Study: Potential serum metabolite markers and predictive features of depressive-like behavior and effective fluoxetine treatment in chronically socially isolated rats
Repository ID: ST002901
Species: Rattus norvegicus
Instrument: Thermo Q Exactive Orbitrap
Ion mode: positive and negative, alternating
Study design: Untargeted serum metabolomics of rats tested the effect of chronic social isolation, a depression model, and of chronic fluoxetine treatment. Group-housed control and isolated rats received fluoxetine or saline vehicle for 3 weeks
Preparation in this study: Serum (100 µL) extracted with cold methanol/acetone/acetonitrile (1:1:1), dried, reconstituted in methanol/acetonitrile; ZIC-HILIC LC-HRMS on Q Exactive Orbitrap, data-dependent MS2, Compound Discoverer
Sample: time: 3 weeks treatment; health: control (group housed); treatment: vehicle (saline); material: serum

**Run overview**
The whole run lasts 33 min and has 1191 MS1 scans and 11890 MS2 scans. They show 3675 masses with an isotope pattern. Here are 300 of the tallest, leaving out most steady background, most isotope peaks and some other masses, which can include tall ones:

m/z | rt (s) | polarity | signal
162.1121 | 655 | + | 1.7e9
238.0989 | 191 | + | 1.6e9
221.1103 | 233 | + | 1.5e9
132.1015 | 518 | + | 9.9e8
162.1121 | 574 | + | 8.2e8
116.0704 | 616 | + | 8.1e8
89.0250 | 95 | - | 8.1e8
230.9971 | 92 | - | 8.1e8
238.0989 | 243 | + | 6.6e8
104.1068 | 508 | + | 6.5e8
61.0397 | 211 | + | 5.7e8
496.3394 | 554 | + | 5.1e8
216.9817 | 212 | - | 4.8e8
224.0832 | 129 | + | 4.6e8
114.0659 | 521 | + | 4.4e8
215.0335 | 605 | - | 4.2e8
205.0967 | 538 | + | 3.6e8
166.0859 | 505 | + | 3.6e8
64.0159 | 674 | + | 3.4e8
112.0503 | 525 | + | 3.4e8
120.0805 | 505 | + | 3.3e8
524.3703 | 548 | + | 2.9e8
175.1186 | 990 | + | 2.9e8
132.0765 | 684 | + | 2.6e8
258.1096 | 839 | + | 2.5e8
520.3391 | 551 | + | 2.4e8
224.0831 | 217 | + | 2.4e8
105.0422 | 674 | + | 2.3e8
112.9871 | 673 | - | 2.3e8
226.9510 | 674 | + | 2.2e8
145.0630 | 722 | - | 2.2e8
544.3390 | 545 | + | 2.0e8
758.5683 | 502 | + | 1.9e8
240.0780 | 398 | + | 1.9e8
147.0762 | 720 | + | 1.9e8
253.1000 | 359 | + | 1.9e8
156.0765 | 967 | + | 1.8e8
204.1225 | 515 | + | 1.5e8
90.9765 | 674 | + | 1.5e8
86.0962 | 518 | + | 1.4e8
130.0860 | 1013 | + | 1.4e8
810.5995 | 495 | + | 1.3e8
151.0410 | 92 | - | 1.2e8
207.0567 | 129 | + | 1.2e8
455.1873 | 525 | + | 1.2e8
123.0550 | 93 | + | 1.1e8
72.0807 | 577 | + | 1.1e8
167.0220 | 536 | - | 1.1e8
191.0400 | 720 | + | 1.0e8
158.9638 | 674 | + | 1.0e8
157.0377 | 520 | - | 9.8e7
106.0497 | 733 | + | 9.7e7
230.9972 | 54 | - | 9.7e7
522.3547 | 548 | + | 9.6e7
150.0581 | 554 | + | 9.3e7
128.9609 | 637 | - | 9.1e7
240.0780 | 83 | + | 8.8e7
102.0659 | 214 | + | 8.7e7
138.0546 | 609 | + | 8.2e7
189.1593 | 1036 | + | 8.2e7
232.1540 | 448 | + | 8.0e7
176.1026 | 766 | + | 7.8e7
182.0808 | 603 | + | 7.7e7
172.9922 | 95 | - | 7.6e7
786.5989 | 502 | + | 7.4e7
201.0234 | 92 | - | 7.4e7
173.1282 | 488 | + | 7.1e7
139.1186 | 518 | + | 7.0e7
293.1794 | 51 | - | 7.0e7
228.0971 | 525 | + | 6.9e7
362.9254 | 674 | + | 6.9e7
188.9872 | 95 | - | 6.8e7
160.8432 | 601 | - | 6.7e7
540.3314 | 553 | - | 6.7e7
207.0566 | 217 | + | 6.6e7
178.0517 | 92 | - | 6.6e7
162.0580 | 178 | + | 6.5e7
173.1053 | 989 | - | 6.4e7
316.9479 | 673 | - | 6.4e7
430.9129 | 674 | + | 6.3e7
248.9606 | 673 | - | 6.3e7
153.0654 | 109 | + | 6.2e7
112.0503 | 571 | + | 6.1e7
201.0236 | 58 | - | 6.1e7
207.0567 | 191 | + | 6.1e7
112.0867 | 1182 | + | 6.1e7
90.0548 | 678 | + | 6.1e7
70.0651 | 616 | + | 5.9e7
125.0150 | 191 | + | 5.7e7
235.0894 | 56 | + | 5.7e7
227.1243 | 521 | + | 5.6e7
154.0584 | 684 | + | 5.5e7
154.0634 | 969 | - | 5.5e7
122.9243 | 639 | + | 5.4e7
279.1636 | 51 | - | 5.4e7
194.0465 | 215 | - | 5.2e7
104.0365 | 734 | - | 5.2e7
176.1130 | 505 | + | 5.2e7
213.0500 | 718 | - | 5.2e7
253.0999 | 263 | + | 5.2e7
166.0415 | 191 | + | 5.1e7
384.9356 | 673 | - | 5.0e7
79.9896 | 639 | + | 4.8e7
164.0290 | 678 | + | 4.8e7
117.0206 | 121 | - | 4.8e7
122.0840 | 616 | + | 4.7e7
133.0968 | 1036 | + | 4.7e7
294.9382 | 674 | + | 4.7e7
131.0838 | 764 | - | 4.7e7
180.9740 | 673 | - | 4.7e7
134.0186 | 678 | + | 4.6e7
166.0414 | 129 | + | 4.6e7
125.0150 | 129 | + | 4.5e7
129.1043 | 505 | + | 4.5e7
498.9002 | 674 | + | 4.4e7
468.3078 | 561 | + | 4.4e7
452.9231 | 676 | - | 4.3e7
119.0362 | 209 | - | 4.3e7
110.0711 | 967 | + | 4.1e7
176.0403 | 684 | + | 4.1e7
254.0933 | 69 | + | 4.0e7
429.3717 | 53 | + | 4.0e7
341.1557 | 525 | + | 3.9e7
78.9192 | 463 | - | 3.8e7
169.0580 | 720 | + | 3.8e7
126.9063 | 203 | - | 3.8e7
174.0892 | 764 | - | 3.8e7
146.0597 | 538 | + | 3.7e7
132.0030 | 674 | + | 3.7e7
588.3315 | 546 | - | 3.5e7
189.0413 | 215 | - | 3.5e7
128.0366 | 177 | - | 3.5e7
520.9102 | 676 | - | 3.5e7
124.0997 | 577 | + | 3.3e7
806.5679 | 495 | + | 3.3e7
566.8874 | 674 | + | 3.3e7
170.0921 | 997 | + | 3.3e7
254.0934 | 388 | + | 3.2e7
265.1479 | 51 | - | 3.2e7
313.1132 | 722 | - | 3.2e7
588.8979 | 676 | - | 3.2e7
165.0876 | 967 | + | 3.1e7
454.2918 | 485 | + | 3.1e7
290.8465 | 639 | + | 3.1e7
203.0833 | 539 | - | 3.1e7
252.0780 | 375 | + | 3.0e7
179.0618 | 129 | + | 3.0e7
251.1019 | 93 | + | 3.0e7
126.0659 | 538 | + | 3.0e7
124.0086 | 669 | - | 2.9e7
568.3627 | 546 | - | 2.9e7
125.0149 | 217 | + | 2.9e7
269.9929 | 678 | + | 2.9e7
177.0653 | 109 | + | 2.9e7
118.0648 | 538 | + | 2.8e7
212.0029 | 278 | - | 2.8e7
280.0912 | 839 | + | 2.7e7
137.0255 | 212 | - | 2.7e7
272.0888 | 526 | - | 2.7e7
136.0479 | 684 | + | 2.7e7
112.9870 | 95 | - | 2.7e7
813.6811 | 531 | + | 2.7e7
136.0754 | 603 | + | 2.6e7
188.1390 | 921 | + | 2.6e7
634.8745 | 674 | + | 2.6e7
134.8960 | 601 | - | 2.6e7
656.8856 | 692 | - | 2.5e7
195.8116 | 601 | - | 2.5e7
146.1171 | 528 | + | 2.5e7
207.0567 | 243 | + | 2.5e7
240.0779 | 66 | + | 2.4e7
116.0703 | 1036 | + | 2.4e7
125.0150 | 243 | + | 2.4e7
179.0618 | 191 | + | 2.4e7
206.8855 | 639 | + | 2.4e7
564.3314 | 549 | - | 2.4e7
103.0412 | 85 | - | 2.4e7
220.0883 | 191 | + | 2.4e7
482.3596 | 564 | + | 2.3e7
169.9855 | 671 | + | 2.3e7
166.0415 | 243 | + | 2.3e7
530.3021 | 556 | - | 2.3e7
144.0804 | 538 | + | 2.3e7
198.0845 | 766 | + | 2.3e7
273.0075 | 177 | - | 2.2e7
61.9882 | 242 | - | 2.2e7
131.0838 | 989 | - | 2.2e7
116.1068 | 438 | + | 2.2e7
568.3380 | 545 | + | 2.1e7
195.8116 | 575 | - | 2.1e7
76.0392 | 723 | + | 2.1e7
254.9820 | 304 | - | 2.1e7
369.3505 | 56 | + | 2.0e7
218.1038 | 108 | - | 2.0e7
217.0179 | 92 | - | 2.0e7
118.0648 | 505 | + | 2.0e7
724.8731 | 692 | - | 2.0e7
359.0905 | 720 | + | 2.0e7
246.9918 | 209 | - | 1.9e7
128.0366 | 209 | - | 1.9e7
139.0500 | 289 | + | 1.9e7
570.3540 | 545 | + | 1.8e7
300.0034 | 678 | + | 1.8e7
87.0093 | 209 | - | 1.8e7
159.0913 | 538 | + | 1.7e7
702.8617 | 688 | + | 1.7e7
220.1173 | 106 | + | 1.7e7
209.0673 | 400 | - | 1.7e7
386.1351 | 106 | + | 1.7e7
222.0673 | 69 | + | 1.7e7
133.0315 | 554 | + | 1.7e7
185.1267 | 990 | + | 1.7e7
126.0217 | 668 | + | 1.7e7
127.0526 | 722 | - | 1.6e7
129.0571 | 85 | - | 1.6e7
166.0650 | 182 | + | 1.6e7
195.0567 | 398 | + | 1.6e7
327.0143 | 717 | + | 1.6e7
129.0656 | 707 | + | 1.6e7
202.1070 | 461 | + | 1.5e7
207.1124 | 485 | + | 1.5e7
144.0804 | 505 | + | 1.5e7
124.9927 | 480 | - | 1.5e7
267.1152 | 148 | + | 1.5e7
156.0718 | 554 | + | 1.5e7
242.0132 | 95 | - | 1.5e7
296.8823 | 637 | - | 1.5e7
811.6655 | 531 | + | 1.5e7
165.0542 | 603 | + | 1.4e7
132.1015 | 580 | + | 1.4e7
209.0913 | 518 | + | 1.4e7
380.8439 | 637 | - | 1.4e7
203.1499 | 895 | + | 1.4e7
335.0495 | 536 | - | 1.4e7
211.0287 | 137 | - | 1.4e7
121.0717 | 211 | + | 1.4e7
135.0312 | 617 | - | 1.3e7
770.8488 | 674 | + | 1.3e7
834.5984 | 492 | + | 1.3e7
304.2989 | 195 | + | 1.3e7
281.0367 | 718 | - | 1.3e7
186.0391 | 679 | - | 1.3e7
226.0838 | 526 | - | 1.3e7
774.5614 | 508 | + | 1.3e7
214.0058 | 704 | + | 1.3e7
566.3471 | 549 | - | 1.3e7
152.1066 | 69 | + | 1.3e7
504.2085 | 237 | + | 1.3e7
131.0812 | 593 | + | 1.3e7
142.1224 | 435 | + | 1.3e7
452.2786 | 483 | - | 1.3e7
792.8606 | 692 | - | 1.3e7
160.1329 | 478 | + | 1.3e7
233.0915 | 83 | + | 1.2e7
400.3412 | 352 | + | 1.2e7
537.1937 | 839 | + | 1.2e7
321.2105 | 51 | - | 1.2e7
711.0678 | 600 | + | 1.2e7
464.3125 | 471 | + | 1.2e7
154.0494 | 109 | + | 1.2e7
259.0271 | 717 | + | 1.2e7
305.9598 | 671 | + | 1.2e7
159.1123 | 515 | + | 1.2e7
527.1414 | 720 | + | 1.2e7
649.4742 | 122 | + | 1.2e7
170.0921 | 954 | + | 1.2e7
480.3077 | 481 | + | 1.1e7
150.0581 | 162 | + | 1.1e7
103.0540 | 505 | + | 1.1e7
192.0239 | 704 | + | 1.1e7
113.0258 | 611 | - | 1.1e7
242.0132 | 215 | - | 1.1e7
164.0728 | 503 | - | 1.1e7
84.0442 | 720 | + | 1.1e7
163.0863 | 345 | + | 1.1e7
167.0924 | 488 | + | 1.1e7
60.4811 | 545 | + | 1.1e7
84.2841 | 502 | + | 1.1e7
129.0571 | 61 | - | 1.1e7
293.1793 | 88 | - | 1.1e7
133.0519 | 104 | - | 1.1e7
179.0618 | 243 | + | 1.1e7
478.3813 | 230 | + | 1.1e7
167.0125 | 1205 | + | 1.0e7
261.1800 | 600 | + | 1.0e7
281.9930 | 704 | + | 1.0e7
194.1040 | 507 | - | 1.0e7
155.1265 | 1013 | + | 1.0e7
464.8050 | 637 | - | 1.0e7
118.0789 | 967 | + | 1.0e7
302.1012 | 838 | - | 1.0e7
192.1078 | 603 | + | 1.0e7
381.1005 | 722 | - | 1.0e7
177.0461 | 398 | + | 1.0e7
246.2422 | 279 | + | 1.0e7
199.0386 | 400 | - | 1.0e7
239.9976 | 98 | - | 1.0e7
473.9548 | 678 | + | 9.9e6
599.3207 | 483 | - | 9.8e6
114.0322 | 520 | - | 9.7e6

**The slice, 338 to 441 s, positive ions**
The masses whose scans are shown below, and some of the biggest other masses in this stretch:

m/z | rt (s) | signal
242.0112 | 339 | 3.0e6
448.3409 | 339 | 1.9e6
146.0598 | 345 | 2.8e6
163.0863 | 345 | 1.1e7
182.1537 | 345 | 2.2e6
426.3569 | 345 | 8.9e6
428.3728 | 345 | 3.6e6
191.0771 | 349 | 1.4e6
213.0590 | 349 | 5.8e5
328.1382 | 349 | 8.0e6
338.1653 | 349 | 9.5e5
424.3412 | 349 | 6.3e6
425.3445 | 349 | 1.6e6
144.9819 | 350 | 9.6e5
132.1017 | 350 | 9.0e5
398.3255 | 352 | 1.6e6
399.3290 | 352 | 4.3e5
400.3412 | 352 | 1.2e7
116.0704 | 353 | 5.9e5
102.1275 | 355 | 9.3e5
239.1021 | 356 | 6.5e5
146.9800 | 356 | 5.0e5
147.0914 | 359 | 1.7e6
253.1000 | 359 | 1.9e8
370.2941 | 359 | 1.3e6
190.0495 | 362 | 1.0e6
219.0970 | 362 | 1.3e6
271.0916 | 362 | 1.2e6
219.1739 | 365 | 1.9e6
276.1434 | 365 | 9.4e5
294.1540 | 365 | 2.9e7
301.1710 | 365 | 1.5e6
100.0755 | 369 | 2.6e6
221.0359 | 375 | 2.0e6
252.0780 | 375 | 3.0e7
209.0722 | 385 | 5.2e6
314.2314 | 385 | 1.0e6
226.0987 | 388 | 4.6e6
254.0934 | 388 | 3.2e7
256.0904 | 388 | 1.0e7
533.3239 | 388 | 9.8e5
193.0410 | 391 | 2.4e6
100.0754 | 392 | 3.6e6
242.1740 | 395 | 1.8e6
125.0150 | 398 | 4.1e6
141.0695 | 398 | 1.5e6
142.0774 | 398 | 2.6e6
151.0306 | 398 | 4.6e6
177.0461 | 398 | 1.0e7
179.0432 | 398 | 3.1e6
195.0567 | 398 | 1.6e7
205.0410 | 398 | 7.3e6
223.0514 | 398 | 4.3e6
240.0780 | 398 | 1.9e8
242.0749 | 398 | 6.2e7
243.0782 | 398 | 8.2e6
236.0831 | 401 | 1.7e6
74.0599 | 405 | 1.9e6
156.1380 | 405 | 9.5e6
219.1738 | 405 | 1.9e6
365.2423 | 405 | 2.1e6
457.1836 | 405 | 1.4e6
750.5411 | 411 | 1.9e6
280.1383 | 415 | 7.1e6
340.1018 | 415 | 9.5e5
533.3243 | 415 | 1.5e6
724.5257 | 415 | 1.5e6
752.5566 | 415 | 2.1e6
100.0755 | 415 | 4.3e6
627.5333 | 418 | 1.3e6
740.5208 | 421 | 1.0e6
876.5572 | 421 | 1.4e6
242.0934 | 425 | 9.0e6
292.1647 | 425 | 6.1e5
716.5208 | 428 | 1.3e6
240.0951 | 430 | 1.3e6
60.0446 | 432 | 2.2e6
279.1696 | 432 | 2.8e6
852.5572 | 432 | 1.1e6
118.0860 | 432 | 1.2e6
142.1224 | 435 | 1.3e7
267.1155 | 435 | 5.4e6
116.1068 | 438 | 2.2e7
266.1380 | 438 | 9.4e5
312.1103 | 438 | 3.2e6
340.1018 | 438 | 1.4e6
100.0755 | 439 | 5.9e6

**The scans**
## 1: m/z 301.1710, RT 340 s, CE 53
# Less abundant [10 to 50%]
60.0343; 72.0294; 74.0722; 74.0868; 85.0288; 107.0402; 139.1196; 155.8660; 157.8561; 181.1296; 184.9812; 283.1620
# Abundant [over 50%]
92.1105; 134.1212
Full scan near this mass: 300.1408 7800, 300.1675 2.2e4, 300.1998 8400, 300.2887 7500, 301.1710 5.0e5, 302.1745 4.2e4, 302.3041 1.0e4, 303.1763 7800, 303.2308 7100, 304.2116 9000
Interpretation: Neutral losses: H2O to 283.1620, C6H10O5 to 139.1196.

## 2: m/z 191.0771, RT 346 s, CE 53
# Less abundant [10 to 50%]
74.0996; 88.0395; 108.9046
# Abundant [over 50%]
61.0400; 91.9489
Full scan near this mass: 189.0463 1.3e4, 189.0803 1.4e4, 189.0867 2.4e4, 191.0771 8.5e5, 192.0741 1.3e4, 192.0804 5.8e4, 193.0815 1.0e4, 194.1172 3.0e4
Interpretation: Likely formula C5H10N4O4 ([M+H]+, ion C5H11N4O4+). Likely class: Carboxylic acids and derivatives.
Assigned peaks:
- 88.0395 C3H6NO2+

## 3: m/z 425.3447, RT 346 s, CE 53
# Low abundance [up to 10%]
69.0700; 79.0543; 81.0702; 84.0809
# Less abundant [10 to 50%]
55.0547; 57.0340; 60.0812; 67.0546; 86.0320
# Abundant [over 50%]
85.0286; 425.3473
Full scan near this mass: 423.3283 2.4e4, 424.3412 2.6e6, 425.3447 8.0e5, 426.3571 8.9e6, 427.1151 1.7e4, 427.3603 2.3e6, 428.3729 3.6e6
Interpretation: Ion formula C25H46NO4+; adduct and structure open. Likely class: Fatty Acyls. The selected precursor is its M+1 isotope peak.

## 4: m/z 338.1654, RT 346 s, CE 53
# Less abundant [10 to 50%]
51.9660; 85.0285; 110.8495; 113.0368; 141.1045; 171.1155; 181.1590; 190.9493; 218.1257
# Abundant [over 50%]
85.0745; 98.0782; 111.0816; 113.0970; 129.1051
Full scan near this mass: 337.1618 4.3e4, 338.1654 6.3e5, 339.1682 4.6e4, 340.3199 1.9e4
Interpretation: No annotation.

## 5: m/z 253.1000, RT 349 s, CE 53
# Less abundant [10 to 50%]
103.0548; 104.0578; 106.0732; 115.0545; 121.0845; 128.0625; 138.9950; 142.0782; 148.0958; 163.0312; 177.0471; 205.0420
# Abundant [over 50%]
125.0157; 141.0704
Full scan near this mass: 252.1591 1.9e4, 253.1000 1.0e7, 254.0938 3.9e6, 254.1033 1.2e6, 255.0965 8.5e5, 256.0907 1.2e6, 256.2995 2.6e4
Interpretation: Likely formula C12H16N2O2S ([M+H]+, ion C12H17N2O2S+). Likely class: Benzene and substituted derivatives. This scan alone may not settle the call.
Assigned peaks:
- 103.0548 C8H7+
- 115.0545 C9H7+
- 128.0625 C10H8+•
- 141.0704 C11H9+
- 142.0782 C11H10+•

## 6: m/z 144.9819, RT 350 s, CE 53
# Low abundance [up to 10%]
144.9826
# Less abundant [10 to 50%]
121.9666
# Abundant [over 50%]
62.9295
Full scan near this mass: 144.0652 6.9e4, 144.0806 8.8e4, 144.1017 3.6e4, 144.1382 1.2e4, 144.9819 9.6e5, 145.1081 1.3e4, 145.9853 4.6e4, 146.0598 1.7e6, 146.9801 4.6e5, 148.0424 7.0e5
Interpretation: Likely inorganic or metal-containing ion.

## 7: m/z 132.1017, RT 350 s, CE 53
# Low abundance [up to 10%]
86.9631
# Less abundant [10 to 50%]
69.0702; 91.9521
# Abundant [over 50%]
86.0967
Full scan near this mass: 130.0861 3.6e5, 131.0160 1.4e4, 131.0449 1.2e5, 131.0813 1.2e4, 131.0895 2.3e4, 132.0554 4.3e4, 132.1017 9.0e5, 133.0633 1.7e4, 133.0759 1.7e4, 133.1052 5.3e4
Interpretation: Likely formula C6H13NO2 ([M+H]+, ion C6H14NO2+). Likely class: Carboxylic acids and derivatives.
Assigned peaks:
- 69.0702 C5H9+ loss of CH5NO2
- 86.0967 C5H12N+ loss of CH2O2

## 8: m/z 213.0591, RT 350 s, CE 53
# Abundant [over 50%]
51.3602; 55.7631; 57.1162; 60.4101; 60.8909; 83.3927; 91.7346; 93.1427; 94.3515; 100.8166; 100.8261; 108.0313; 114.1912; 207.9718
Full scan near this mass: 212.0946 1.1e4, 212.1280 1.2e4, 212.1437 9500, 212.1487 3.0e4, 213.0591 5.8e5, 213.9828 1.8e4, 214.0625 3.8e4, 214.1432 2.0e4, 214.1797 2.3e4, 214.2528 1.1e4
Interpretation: Comes out with scan 2, and together they fit one molecule, C5H10N4O4, as [M+H]+ there and [M+Na]+ here. The ion is then C5H10N4NaO4+.

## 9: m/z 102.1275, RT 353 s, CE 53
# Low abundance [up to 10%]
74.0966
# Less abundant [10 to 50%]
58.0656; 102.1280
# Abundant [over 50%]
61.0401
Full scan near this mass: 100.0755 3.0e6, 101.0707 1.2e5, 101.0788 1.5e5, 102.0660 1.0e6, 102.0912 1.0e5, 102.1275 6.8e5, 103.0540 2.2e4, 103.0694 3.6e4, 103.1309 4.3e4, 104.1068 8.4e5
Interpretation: Likely formula C6H15N ([M+H]+, ion C6H16N+). Some main peaks are unassigned, so the spectrum may be mixed. The spectrum may be mixed.

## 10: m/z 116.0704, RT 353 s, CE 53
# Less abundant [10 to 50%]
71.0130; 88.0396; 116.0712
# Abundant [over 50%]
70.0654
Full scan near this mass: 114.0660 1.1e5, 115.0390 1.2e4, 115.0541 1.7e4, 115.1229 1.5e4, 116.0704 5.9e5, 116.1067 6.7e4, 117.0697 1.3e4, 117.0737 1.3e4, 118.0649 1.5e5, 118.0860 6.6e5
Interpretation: Likely formula C5H9NO2 ([M+H]+, ion C5H10NO2+). Likely class: Carboxylic acids and derivatives.
Ranked candidates for C5H9NO2 [M+H]+:
- Proline, O=C(O)C1CCCN1 0.41
- something else 0.59
Assigned peaks:
- 70.0654 C4H8N+ loss of CH2O2
- 71.0130 C3H3O2+ loss of C2H7N
- 88.0396 C3H6NO2+ loss of C2H4
- 116.0712 C5H10NO2+ precursor

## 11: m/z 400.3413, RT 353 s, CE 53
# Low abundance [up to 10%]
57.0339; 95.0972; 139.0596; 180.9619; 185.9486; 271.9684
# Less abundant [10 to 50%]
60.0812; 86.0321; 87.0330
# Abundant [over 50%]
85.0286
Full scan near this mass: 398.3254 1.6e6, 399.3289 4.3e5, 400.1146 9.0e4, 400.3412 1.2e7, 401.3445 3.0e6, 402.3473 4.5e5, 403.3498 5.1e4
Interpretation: Tentative composition C23H46NO4+. This scan alone may not settle the call.
Ranked candidates for C23H46NO4 [M]+:
- CCCCCCCCCCCCCCOC(=O)CC(C[N+](C)(C)C)OC(C)=O (in silico) 0.11
- something else 0.89
Assigned peaks:
- 57.0339 C3H5O+
- 60.0812 C3H10N+
- 85.0286 C4H5O2+

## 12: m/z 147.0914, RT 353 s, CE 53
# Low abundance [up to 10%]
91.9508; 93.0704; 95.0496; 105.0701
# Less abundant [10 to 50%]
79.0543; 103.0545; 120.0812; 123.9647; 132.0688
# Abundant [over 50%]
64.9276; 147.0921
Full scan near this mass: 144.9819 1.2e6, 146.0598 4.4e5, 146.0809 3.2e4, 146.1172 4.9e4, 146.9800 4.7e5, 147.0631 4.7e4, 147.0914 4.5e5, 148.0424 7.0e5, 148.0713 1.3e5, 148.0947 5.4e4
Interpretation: Tentative composition C9H11N2+. Some main peaks are unassigned, so the spectrum may be mixed. The spectrum may be mixed.

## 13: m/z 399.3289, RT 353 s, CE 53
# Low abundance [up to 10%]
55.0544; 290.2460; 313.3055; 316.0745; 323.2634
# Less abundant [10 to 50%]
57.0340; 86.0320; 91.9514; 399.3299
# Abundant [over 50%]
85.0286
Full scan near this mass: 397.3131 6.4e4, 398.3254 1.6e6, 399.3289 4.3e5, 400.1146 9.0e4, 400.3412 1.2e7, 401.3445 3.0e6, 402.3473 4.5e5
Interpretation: Tentative composition C23H44NO4+. The selected precursor is its M+1 isotope peak.

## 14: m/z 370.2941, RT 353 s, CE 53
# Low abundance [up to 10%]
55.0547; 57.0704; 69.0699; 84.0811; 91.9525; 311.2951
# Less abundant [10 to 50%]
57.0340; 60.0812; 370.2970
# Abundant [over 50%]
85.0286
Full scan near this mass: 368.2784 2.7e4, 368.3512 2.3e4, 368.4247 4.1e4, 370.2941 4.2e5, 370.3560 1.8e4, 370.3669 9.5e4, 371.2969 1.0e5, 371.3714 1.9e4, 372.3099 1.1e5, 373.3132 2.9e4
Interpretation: Likely formula C21H40NO4 ([M]+, ion C21H40NO4+). Likely class: Fatty Acyls.
Assigned peaks:
- 55.0547 C4H7+
- 57.0340 C3H5O+
- 57.0704 C4H9+
- 60.0812 C3H10N+
- 69.0699 C5H9+
- 84.0811 C5H10N+
- 85.0286 C4H5O2+
- 311.2951 C20H39O2+ loss of CHNO2
- 370.2970 C21H40NO4+ precursor

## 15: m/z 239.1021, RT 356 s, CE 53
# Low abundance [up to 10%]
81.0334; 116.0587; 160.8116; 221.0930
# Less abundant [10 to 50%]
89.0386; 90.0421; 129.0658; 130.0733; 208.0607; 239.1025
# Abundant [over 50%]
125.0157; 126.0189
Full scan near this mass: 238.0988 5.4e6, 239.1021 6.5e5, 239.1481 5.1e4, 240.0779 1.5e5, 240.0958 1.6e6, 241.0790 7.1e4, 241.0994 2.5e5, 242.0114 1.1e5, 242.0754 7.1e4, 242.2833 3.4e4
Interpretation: Ion formula C13H17ClNO+; adduct and structure open. The selected precursor is its M+1 isotope peak.

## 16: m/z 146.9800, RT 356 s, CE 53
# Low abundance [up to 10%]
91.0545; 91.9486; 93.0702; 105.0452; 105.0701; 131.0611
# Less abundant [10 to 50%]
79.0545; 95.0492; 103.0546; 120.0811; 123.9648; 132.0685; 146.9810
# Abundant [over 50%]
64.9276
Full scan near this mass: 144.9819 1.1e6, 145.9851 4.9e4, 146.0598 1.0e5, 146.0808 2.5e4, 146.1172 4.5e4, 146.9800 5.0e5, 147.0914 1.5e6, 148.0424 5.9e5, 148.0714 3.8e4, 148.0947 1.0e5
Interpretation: Likely inorganic or metal-containing ion. This scan alone may not settle the call. The spectrum may be mixed.

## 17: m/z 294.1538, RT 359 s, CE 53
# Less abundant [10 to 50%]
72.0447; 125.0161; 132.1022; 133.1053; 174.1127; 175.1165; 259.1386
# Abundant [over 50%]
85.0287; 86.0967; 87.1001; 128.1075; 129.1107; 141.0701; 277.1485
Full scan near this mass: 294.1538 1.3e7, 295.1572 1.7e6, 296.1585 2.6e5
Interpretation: Likely formula C12H23NO7 ([M+H]+, ion C12H24NO7+).

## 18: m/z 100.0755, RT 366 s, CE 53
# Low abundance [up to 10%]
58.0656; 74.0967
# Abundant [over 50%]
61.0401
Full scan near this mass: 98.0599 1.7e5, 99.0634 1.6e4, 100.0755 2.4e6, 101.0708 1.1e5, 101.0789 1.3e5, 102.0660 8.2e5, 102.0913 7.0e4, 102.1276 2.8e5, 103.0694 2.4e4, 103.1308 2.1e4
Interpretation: Ion formula C5H10NO+; adduct and structure open. Some main peaks are unassigned, so the spectrum may be mixed.

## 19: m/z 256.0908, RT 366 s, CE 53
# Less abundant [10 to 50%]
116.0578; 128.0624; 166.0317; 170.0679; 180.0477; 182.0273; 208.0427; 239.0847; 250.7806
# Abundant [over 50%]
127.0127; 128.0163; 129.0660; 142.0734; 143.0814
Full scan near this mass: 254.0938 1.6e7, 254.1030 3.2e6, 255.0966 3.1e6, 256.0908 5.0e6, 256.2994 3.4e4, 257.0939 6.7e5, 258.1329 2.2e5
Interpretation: Tentative composition C13H17ClNO2+. The selected precursor is its M+2 isotope peak.

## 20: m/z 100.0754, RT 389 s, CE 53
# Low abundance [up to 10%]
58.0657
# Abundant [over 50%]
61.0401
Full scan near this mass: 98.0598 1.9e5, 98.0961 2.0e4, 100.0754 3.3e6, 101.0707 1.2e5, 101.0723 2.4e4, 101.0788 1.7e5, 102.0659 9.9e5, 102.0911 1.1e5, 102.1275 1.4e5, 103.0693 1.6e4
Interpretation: Tentative composition C5H10NO+. This scan alone may not settle the call. Some main peaks are unassigned, so the spectrum may be mixed.

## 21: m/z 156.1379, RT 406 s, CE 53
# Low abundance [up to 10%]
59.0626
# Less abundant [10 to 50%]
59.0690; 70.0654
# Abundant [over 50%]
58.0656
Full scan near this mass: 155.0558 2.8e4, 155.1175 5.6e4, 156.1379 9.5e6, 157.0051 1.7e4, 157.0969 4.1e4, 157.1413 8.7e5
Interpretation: [M+H]+ of C9H17NO, probably Triacetonamine, CC1(C)CC(=O)CC(C)(C)N1. Likely class: Piperidines.
Ranked candidates for C9H17NO [M+H]+:
- Triacetonamine, CC1(C)CC(=O)CC(C)(C)N1 0.86
- something else 0.14
Assigned peaks:
- 58.0656 C3H8N+ loss of C6H10O
- 70.0654 C4H8N+ loss of C5H10O

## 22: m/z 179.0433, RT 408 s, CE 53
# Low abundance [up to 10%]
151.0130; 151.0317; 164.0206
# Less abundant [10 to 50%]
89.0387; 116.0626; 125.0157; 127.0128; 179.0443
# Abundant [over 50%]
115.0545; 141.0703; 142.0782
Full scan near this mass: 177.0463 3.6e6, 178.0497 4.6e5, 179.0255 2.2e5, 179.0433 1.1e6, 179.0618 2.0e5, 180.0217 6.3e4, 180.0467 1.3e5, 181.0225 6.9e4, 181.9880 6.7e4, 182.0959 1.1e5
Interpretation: Ion formula C11H10Cl+; adduct and structure open. The selected precursor is its M+2 isotope peak.

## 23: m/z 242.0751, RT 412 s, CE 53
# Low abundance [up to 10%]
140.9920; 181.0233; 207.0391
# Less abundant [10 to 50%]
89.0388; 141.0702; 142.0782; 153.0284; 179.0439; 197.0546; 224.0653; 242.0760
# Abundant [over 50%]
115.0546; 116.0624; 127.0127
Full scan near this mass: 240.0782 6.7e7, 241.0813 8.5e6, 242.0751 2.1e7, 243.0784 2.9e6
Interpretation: Ion formula C12H15ClNO2+; adduct and structure open. The selected precursor is its M+2 isotope peak.

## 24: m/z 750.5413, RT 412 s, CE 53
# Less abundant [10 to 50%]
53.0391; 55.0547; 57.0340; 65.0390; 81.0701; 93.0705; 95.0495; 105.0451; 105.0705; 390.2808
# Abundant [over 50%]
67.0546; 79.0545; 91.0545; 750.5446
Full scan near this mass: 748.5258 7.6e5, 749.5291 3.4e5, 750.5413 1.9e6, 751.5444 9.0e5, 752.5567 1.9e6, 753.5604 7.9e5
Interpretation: Tentatively the lipid PE O-38:6 (C43H76NO7P, [M+H]+).
Assigned peaks:
- 53.0391 C4H5+
- 55.0547 C4H7+
- 57.0340 C3H5O+
- 65.0390 C5H5+
- 67.0546 C5H7+
- 79.0545 C6H7+
- 81.0701 C6H9+
- 91.0545 C7H7+
- 93.0705 C7H9+
- 95.0495 C6H7O+
- 105.0705 C8H9+
- 390.2808 C27H36NO+
- 750.5446 C43H77NO7P+ precursor

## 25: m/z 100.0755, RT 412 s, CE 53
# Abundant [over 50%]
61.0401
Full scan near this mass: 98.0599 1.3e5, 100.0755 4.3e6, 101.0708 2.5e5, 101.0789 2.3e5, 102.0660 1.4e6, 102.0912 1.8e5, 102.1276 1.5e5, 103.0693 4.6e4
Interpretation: Tentative composition C5H10NO+. Some main peaks are unassigned, so the spectrum may be mixed.

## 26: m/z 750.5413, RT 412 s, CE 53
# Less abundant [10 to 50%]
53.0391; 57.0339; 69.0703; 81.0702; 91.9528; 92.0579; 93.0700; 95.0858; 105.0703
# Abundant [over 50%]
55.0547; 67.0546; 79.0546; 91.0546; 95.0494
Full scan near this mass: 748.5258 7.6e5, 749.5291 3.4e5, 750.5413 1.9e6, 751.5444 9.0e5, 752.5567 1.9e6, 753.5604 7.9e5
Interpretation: Tentative composition C43H77NO7P+.
Assigned peaks:
- 53.0391 C4H5+
- 55.0547 C4H7+
- 57.0339 C3H5O+
- 67.0546 C5H7+
- 69.0703 C5H9+
- 79.0546 C6H7+
- 81.0702 C6H9+
- 91.0546 C7H7+
- 93.0700 C7H9+
- 95.0494 C6H7O+
- 95.0858 C7H11+
- 105.0703 C8H9+

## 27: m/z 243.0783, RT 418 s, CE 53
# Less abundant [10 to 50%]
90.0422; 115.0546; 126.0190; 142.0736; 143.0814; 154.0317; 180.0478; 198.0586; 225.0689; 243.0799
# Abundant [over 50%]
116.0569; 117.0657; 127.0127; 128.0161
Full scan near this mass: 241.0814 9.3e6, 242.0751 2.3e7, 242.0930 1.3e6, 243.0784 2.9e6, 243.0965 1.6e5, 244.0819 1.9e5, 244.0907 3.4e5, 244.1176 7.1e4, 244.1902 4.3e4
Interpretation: Neutral losses: H2O to 225.0689, CH3NO to 198.0586.

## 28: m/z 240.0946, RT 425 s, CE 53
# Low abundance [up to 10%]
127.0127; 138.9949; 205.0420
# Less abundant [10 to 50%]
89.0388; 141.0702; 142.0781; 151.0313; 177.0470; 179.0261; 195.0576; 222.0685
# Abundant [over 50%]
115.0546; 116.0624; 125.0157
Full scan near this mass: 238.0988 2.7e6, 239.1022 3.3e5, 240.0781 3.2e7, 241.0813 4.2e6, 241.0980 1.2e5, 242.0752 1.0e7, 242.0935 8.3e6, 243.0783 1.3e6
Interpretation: Unassigned. The spectrum may be mixed.

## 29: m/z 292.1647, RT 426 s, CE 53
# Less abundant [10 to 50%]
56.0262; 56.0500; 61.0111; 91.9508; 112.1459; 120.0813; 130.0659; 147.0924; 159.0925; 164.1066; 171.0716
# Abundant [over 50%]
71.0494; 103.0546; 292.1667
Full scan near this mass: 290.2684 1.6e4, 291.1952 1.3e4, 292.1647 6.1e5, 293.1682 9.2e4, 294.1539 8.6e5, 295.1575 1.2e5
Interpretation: Tentative formulas, best first: C15H22N3O3+, score 0.85. If C15H22N3O3+: assigned ions: 164.1066 C10H14NO+, 159.0925 C10H11N2+, 147.0924 C9H11N2+, 130.0659 C9H8N+, 120.0813 C8H10N+, 103.0546 C8H7+, 71.0494 C4H7O+, 56.0500 C3H6N+.

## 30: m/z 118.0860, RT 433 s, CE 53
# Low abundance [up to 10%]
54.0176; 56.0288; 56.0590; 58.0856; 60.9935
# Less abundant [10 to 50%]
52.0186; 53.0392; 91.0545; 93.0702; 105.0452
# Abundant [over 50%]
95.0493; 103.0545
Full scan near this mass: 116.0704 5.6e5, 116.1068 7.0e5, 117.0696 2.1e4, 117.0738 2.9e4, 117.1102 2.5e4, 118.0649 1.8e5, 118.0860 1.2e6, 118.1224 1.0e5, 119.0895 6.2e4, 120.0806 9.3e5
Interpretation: Ion formula C5H12NO2+; adduct and structure open. Some main peaks are unassigned, so the spectrum may be mixed.

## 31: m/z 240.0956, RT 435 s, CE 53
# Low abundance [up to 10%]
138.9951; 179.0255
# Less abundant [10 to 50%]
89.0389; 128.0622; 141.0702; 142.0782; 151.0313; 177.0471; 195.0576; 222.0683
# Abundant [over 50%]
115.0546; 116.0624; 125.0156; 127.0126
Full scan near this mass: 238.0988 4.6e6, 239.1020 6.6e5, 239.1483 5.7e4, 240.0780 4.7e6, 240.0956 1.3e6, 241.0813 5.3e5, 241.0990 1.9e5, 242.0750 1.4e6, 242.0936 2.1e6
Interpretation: [M+H]+ of C13H16ClNO, probably Ketamine, CNC1(c2ccccc2Cl)CCCCC1=O. The selected precursor is its M+2 isotope peak. The spectrum may be mixed.

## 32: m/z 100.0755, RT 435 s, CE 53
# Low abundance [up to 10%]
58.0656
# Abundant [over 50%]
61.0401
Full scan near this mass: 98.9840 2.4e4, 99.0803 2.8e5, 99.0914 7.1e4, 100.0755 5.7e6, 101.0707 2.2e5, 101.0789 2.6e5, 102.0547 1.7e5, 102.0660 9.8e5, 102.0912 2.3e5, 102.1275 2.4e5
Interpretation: Tentative composition C5H10NO+. This scan alone may not settle the call. Some main peaks are unassigned, so the spectrum may be mixed.

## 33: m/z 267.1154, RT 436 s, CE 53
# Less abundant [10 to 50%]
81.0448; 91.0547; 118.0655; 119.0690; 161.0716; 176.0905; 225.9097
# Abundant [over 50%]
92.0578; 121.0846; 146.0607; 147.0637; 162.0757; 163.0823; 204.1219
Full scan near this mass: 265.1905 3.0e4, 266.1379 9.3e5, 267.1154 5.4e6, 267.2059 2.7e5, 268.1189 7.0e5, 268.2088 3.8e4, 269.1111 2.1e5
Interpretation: Not annotated.

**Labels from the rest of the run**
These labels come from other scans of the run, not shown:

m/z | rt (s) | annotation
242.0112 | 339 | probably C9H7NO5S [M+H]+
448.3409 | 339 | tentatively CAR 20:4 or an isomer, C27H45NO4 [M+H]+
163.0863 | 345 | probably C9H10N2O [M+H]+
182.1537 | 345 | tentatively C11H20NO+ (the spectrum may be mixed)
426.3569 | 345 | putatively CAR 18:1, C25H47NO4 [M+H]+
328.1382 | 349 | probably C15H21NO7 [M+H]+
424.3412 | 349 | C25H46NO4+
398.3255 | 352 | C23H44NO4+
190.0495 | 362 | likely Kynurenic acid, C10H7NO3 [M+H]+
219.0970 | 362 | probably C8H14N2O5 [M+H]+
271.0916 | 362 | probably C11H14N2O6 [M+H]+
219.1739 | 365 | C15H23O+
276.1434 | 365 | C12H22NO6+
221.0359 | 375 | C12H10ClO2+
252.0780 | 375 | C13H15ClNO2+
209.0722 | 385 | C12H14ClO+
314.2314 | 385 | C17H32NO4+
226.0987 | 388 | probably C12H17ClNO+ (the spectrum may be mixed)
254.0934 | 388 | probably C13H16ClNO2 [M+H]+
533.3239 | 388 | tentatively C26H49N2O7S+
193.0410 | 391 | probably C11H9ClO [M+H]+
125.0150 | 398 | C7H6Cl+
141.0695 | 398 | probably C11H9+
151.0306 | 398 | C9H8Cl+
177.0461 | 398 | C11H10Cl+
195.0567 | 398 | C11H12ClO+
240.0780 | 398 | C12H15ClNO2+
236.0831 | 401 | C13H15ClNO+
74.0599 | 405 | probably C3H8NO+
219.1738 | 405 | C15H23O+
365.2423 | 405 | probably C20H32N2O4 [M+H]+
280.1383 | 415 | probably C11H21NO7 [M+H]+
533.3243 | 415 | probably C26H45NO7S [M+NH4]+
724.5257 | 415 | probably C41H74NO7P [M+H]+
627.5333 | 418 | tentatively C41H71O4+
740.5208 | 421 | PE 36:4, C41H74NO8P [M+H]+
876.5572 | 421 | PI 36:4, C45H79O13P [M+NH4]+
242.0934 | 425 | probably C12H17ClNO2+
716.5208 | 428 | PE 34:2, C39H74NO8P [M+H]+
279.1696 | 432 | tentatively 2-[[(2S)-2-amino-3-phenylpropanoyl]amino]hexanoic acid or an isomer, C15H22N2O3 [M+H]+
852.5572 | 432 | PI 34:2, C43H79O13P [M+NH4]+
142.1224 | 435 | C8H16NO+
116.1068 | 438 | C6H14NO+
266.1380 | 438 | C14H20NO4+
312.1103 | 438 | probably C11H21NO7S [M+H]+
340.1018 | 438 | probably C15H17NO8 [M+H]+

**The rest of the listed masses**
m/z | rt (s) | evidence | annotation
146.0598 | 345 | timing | probably [M+H-NH3]+ of the molecule that gives 163.0863 (C9H10N2O)
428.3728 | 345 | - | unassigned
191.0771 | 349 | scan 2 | probably C5H10N4O4 [M+H]+
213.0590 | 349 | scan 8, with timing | probably [M+Na]+ of the molecule that gives 191.0771 (C5H10N4O4)
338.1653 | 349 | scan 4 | unassigned
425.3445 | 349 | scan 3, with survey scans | probably an isotope peak of 424.3412
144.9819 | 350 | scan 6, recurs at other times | probably an inorganic or metal-containing ion (perhaps background, or a peak's tail)
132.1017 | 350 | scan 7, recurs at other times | probably C6H13NO2 [M+H]+ (perhaps background, or a peak's tail)
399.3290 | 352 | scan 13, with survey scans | probably an isotope peak of 398.3255
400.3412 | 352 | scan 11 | tentatively C23H46NO4+
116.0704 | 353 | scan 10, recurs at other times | probably C5H9NO2 [M+H]+ (perhaps background, or a peak's tail)
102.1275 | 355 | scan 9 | probably C6H15N [M+H]+ (the spectrum may be mixed)
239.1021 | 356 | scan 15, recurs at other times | perhaps an isotope peak of C13H17ClNO+ (perhaps background, or a peak's tail)
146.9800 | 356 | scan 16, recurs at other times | probably an inorganic or metal-containing ion (perhaps background, or a peak's tail)
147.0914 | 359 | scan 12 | tentatively C9H11N2+ (the spectrum may be mixed)
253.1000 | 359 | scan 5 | probably C12H16N2O2S [M+H]+
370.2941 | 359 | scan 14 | probably C21H40NO4 [M]+
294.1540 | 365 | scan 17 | probably C12H23NO7 [M+H]+
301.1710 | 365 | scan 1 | unassigned
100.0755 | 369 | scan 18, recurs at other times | probably C5H10NO+ (the spectrum may be mixed) (perhaps background, or a peak's tail)
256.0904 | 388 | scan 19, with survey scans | probably an isotope peak of 254.0934
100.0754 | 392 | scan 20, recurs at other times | tentatively C5H10NO+ (the spectrum may be mixed) (perhaps background, or a peak's tail)
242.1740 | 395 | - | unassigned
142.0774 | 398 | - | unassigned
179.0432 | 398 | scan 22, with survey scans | probably an isotope peak of 177.0461
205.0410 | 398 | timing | probably [M+H-H2O]+ of the molecule that gives 240.0780 (C12H11ClO2)
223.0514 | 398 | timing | probably [M+H]+ of the molecule that gives 240.0780 (C12H11ClO2)
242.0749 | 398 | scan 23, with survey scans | probably an isotope peak of 240.0780
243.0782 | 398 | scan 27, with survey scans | probably an isotope peak of 240.0780
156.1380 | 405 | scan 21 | likely Triacetonamine, C9H17NO [M+H]+, usually a lab contaminant
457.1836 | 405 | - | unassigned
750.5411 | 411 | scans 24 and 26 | tentatively PE O-38:6, C43H76NO7P [M+H]+
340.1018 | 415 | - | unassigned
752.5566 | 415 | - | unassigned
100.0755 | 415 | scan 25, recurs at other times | tentatively C5H10NO+ (the spectrum may be mixed) (perhaps background, or a peak's tail)
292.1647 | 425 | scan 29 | unassigned
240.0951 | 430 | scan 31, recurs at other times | perhaps an isotope peak of C13H17ClNO+ (perhaps background, or a peak's tail)
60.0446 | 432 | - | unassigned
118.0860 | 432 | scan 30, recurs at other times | probably C5H12NO2+ (the spectrum may be mixed) (perhaps background, or a peak's tail)
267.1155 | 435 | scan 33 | unassigned
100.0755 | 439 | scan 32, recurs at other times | tentatively C5H10NO+ (the spectrum may be mixed) (perhaps background, or a peak's tail)

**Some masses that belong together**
- At 345 s, 2 masses probably come from one molecule, C9H10N2O: 163.0863 [M+H]+ and 146.0598 [M+H-NH3]+.
- At 349 s, 2 masses probably come from one molecule, C5H10N4O4: 191.0771 [M+H]+ and 213.0590 [M+Na]+.
- At 398 s, 3 masses probably come from one molecule, C12H11ClO2: 240.0780 [M+NH4]+, 223.0514 [M+H]+ and 205.0410 [M+H-H2O]+.